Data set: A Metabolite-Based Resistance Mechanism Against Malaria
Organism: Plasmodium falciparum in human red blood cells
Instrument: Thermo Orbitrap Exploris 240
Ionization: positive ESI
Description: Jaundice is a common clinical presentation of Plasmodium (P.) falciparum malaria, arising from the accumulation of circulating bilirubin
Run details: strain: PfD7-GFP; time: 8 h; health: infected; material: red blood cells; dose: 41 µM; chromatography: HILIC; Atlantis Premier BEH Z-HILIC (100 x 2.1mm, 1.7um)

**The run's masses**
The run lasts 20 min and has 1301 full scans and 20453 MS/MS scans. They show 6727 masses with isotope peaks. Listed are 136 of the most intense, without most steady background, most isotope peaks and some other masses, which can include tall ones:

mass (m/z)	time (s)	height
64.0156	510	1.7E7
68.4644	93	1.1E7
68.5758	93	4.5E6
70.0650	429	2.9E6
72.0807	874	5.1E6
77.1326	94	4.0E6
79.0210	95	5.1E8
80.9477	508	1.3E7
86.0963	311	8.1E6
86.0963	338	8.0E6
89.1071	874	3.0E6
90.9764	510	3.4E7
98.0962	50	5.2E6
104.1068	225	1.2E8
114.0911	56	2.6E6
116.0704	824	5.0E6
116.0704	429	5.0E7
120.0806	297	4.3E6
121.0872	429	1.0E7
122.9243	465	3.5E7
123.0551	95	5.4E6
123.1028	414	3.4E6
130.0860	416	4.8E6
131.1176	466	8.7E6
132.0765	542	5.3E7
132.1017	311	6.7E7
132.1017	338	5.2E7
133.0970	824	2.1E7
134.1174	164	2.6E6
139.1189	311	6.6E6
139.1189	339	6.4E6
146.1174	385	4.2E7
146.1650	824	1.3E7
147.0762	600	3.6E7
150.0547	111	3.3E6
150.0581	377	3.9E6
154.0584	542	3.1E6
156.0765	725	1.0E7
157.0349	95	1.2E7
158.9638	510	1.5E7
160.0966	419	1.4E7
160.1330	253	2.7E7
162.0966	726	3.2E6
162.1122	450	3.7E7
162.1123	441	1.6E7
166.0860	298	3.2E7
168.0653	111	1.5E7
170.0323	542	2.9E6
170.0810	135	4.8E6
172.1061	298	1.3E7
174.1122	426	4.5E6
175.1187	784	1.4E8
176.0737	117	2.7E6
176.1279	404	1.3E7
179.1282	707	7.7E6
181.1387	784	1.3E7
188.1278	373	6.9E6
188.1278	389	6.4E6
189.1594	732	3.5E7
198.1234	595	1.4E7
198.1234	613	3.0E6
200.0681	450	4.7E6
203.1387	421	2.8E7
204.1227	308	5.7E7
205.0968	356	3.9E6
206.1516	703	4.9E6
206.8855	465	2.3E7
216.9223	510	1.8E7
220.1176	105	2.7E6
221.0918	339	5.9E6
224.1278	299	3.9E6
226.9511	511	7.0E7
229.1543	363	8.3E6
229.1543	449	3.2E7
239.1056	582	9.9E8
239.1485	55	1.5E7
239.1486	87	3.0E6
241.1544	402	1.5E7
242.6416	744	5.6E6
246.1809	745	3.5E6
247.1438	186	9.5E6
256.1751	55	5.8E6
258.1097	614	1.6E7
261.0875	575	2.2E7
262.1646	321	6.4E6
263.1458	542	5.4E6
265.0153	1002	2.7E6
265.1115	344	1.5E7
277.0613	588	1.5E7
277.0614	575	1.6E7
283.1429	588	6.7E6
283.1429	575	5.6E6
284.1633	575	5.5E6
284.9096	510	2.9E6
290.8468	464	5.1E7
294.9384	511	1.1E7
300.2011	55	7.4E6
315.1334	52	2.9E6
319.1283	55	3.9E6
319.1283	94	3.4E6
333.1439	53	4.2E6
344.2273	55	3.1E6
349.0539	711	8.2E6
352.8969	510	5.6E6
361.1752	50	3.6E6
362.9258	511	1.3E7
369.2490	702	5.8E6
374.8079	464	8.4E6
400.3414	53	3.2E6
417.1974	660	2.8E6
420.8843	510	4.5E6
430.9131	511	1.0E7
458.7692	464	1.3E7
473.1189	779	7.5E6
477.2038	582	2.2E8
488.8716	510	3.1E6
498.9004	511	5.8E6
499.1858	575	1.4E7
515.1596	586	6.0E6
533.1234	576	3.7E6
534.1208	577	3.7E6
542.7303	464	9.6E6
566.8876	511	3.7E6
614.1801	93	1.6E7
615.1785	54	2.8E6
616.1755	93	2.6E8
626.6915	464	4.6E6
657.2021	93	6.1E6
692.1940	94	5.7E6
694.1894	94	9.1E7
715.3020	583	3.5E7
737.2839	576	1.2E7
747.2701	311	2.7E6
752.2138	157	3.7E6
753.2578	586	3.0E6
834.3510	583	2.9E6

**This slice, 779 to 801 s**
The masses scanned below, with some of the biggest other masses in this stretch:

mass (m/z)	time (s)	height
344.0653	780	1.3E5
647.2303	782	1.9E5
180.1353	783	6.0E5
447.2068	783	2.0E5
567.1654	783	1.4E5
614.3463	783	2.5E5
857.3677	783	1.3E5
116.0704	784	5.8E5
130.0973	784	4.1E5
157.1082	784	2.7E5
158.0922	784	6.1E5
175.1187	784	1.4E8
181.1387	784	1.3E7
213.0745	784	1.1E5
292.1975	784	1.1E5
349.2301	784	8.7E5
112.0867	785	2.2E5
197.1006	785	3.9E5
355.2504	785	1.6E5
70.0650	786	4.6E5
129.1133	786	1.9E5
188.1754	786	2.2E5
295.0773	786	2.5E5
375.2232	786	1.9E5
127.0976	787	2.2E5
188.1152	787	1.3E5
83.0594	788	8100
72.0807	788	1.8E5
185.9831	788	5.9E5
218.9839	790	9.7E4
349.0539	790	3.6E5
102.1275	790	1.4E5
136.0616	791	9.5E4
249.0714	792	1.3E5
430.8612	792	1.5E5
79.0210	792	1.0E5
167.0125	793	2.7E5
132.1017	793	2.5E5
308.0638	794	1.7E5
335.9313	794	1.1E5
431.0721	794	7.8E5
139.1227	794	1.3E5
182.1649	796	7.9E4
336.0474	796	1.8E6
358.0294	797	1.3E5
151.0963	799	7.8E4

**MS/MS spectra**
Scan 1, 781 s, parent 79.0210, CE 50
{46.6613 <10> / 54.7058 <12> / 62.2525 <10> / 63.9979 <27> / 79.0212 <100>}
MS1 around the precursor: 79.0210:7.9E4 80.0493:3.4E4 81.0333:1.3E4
Ion formula C2H7OS+; adduct and structure open. A better scan would help confirm this.

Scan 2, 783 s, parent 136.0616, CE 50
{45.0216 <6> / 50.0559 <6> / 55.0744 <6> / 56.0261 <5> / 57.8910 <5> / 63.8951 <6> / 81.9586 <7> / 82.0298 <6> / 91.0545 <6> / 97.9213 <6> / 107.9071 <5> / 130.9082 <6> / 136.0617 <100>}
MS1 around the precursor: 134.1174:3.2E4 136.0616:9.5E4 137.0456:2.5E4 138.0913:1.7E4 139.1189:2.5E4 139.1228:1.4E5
Ion formula C5H6N5+; adduct and structure open. A better scan would help confirm this.

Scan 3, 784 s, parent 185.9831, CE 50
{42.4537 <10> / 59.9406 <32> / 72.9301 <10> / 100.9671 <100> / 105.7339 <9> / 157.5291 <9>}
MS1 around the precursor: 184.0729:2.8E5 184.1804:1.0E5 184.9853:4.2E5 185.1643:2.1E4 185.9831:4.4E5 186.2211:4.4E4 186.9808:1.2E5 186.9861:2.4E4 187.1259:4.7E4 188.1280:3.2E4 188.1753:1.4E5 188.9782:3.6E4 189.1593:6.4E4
Reads as inorganic or metal-containing ion. A better scan would help confirm this. Estimated probability 0.78.

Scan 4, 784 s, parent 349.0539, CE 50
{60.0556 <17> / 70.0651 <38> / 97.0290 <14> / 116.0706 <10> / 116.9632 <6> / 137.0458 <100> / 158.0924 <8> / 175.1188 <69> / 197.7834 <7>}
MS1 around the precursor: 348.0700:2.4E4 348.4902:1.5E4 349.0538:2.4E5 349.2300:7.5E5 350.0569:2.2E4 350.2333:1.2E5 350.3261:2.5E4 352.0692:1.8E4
[M+H]+ of C10H13N4O8P; a weak lead is Inosine-5'-monophosphate, O=c1nc[nH]c2c1ncn2C1OC(COP(=O)(O)O)C(O)C1O or something close to it. Estimated probability 0.57. Likely class: Purine nucleotides. The spectrum may be mixed.
Candidates for C10H13N4O8P [M+H]+, with the chance of each: Inosine-5'-monophosphate, O=c1nc[nH]c2c1ncn2C1OC(COP(=O)(O)O)C(O)C1O, p=0.32; O=P(O)(O)OCC1OC(Oc2ncnc3nc[nH]c23)C(O)C1O, p=0.04; Inosine 2'-phosphate, O=c1nc[nH]c2c1ncn2C1OC(CO)C(O)C1OP(=O)(O)O, p=0.04; inosine 3'-monophosphate, O=P(O)(O)OC1C(CO)OC(n2cnc3c(O)ncnc32)C1O, p=0.03; not listed, p=0.57
Peak formulas, by exact mass: m/z 70.0651 C4H8N+; m/z 97.0290 C5H5O2+; m/z 116.0706 C5H10NO2+; m/z 137.0458 C5H5N4O+; m/z 158.0924 C6H12N3O2+ (loss of C4H2NO6P)

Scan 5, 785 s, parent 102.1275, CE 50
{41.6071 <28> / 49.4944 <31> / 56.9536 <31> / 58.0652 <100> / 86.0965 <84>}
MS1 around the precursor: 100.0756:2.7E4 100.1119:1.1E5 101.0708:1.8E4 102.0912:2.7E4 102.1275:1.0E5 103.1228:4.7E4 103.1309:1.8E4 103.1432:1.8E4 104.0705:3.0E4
C6H16N+; most likely C6H15N as [M+H]+. No structure assigned. Estimated probability 0.83. Likely class: Organonitrogen compounds.
Candidates for C6H15N [M+H]+, with the chance of each: 1,3-Dimethylbutylamine, CC(C)CC(C)N, p=0.35; Triethylamine, CCN(CC)CC, p=0.17; N,N-dimethylbutylamine, CCCCN(C)C, p=0.08; not listed, p=0.40
Peak formulas, by exact mass: m/z 58.0652 C3H8N+ (loss of C3H8); m/z 86.0965 C5H12N+ (loss of CH4)

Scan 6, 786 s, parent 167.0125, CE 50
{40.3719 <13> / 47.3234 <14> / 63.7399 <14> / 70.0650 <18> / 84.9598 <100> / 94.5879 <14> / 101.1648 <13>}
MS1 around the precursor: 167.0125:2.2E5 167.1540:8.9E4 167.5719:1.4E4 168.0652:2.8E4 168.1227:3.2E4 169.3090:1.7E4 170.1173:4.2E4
Reads as inorganic or metal-containing ion. A better scan would help confirm this. Estimated probability 0.78.

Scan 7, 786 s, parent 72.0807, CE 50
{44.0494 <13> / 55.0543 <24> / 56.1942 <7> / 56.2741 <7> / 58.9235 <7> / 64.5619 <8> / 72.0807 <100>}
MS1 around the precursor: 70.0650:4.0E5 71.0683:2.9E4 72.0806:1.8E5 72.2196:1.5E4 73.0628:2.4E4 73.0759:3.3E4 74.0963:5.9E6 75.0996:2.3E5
C4H10N+; most likely C4H9N as [M+H]+. No structure assigned. Estimated probability 0.86.
Candidates for C4H9N [M+H]+, with the chance of each: Pyrrolidine, C1CCNC1, p=0.18; not listed, p=0.82
Peak formulas, by exact mass: m/z 44.0494 C2H6N+ (loss of C2H4); m/z 55.0543 C4H7+ (loss of NH3); m/z 72.0807 precursor

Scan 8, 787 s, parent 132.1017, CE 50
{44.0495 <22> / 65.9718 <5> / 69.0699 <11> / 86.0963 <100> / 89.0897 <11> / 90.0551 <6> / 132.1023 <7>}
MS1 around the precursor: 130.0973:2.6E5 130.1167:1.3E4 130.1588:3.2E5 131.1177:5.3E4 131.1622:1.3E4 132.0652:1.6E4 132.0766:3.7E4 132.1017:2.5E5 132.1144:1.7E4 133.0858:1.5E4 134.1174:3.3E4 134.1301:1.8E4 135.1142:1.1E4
Likely Leucine, CC(C)CC(N)C(=O)O or a close isomer (C6H13NO2, [M+H]+). Estimated probability 0.81. Likely class: Carboxylic acids and derivatives.
Peak formulas, by exact mass: m/z 44.0495 C2H6N+ (loss of C4H8O2); m/z 69.0699 C5H9+ (loss of CH5NO2); m/z 86.0963 C5H12N+ (loss of CH2O2); m/z 90.0551 C3H8NO2+ (loss of C3H6); m/z 132.1023 precursor

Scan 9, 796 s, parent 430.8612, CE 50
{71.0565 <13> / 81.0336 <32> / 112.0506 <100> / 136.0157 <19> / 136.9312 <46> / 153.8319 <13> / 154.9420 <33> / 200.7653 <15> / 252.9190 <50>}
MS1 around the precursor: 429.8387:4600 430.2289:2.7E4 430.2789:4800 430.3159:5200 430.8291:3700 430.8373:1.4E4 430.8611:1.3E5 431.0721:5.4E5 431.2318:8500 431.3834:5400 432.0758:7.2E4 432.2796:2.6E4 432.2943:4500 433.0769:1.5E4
Reads as inorganic or metal-containing ion. Estimated probability 0.80. The spectrum may be mixed.

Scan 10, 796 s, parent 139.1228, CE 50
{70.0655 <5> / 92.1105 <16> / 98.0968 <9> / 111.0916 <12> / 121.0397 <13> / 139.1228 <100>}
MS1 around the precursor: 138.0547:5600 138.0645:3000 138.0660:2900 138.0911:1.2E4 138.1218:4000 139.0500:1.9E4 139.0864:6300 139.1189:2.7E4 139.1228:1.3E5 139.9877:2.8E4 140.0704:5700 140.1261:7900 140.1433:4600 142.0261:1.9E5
Ion formula C8H15N2+; adduct and structure open.

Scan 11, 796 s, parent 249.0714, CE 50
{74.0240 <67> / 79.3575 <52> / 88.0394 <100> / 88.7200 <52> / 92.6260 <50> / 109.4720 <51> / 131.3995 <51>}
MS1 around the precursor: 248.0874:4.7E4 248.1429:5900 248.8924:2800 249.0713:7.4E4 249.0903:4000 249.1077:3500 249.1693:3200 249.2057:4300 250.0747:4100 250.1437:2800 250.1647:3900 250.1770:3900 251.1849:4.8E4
Ion formula C8H13N2O7+; adduct and structure open. Much of the strong signal is not assigned to this ion.

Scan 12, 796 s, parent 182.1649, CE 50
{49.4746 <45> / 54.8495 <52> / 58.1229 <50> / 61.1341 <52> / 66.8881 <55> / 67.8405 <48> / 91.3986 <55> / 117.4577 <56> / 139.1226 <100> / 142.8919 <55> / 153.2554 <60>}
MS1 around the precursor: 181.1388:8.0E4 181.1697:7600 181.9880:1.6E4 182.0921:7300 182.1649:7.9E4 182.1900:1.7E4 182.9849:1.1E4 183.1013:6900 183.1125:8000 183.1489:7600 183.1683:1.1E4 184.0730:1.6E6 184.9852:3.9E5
Tentative composition C10H20N3+. Much of the strong signal is not assigned to this ion.

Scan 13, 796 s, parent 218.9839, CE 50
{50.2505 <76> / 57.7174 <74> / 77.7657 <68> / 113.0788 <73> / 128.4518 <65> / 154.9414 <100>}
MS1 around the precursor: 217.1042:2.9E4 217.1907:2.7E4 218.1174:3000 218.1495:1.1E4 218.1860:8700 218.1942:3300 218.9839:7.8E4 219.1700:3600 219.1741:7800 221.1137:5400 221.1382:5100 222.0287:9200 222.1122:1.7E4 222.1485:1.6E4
Reads as inorganic or metal-containing ion. A better scan would help confirm this. Estimated probability 0.78.

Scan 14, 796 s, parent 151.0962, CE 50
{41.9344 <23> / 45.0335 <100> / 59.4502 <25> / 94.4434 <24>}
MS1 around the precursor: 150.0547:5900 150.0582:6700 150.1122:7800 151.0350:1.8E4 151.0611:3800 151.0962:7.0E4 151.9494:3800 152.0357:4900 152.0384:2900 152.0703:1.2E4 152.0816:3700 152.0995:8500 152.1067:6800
[M+H]+ of C6H14O4, probably Triethylene glycol, OCCOCCOCCO. Estimated probability 0.72. Likely class: Organooxygen compounds. A better scan would help confirm this.
Candidates for C6H14O4 [M+H]+, with the chance of each: Triethylene glycol, OCCOCCOCCO, p=0.72; not listed, p=0.28
Peak formulas, by exact mass: m/z 45.0335 C2H5O+ (loss of C4H10O3)

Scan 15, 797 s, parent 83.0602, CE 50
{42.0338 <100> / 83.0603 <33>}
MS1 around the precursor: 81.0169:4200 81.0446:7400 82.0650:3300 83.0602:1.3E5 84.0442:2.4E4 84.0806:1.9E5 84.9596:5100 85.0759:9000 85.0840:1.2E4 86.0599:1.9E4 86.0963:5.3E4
Ion formula C4H7N2+; adduct and structure open. A better scan would help confirm this. Estimated probability 0.97.
Peak formulas, by exact mass: m/z 42.0338 C2H4N+ (loss of C2H3N); m/z 83.0603 precursor

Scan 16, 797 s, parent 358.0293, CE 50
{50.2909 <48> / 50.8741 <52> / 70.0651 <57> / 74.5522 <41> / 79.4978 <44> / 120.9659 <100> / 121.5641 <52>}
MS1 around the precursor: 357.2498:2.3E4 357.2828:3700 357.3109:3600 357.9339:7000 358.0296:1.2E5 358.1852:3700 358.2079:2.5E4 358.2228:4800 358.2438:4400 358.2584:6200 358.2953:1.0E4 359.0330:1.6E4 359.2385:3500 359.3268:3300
Tentative composition C11H14NNaO9P+. A better scan would help confirm this. Much of the strong signal is not assigned to this ion.

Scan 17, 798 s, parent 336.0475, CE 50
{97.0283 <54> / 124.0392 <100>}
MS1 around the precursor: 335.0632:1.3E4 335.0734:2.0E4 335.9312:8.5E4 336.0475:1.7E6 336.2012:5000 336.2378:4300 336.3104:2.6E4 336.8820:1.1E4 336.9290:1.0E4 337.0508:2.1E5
Best structure, with high confidence: nicotinate mononucleotide, O=C([O-])c1ccc[n+](C2OC(COP(=O)(O)O)C(O)C2O)c1 (C11H14NO9P, [M+H]+). Estimated probability 0.95. Likely class: Pyrimidine nucleotides.
Candidates for C11H14NO9P [M+H]+, with the chance of each: nicotinate mononucleotide, O=C([O-])c1ccc[n+](C2OC(COP(=O)(O)O)C(O)C2O)c1, p=0.95; not listed, p=0.05
Peak formulas, by exact mass: m/z 97.0283 C5H5O2+; m/z 124.0392 C6H6NO2+ (piece *[n+]1cccc(C(=O)[O-])c1)

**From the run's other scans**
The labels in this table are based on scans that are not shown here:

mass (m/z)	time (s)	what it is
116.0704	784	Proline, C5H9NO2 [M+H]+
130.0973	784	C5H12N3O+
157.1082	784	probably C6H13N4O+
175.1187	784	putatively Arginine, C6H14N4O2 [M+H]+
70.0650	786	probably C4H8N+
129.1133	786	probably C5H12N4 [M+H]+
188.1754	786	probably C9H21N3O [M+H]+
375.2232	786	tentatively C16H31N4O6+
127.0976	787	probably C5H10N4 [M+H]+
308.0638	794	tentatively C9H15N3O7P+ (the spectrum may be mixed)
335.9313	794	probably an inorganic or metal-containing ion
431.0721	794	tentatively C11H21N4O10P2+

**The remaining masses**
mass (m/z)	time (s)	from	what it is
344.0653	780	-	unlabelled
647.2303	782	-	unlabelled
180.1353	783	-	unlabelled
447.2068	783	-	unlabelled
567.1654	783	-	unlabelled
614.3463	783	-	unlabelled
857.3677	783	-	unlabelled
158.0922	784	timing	probably [M+H-NH3]+ of the molecule that gives 175.1187 (putatively Arginine)
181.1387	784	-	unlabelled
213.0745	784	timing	probably [M+K]+ of the molecule that gives 175.1187 (putatively Arginine)
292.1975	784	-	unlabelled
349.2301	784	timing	probably [2M+H]+ of the molecule that gives 175.1187 (putatively Arginine)
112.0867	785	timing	probably [M+H-NH3]+ of the molecule that gives 129.1133 (C5H12N4)
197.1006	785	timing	probably [M+Na]+ of the molecule that gives 175.1187 (putatively Arginine)
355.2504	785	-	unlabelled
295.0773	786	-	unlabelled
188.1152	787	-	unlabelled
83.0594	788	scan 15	probably C4H7N2+
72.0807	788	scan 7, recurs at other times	probably C4H9N [M+H]+ (perhaps background, or a peak's tail)
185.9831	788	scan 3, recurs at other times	probably an inorganic or metal-containing ion (perhaps background, or a peak's tail)
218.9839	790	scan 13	probably an inorganic or metal-containing ion
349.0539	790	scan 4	tentatively Inosine-5'-monophosphate or an isomer, C10H13N4O8P [M+H]+ (the spectrum may be mixed)
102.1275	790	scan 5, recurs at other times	probably C6H15N [M+H]+ (perhaps background, or a peak's tail)
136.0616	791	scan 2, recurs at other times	probably C5H6N5+ (perhaps background, or a peak's tail)
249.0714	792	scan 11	probably C8H13N2O7+ (the spectrum may be mixed)
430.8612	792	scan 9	probably an inorganic or metal-containing ion
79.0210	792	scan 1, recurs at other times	probably C2H7OS+ (perhaps background, or a peak's tail)
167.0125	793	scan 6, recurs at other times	probably an inorganic or metal-containing ion (perhaps background, or a peak's tail)
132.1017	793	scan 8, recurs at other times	likely Leucine or an isomer, C6H13NO2 [M+H]+ (perhaps background, or a peak's tail)
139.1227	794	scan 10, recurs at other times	probably C8H15N2+ (perhaps background, or a peak's tail)
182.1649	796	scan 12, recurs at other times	tentatively C10H20N3+ (the spectrum may be mixed) (perhaps background, or a peak's tail)
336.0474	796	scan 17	nicotinate mononucleotide, C11H14NO9P [M+H]+
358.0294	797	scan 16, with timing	probably [M+Na]+ of the molecule that gives 336.0474 (nicotinate mononucleotide)
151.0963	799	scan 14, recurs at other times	likely Triethylene glycol, C6H14O4 [M+H]+, usually a lab contaminant (perhaps background, or a peak's tail)

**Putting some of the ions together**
- At 784 s, 5 masses probably come from one molecule, putatively Arginine (C6H14N4O2): 175.1187 [M+H]+, 197.1006 [M+Na]+, 213.0745 [M+K]+, 349.2301 [2M+H]+ and 158.0922 [M+H-NH3]+.
- At 786 s, 2 masses probably come from one molecule, C5H12N4: 129.1133 [M+H]+ and 112.0867 [M+H-NH3]+.
- At 796 s, 2 masses probably come from one molecule, nicotinate mononucleotide (C11H14NO9P): 336.0474 [M+H]+ and 358.0294 [M+Na]+.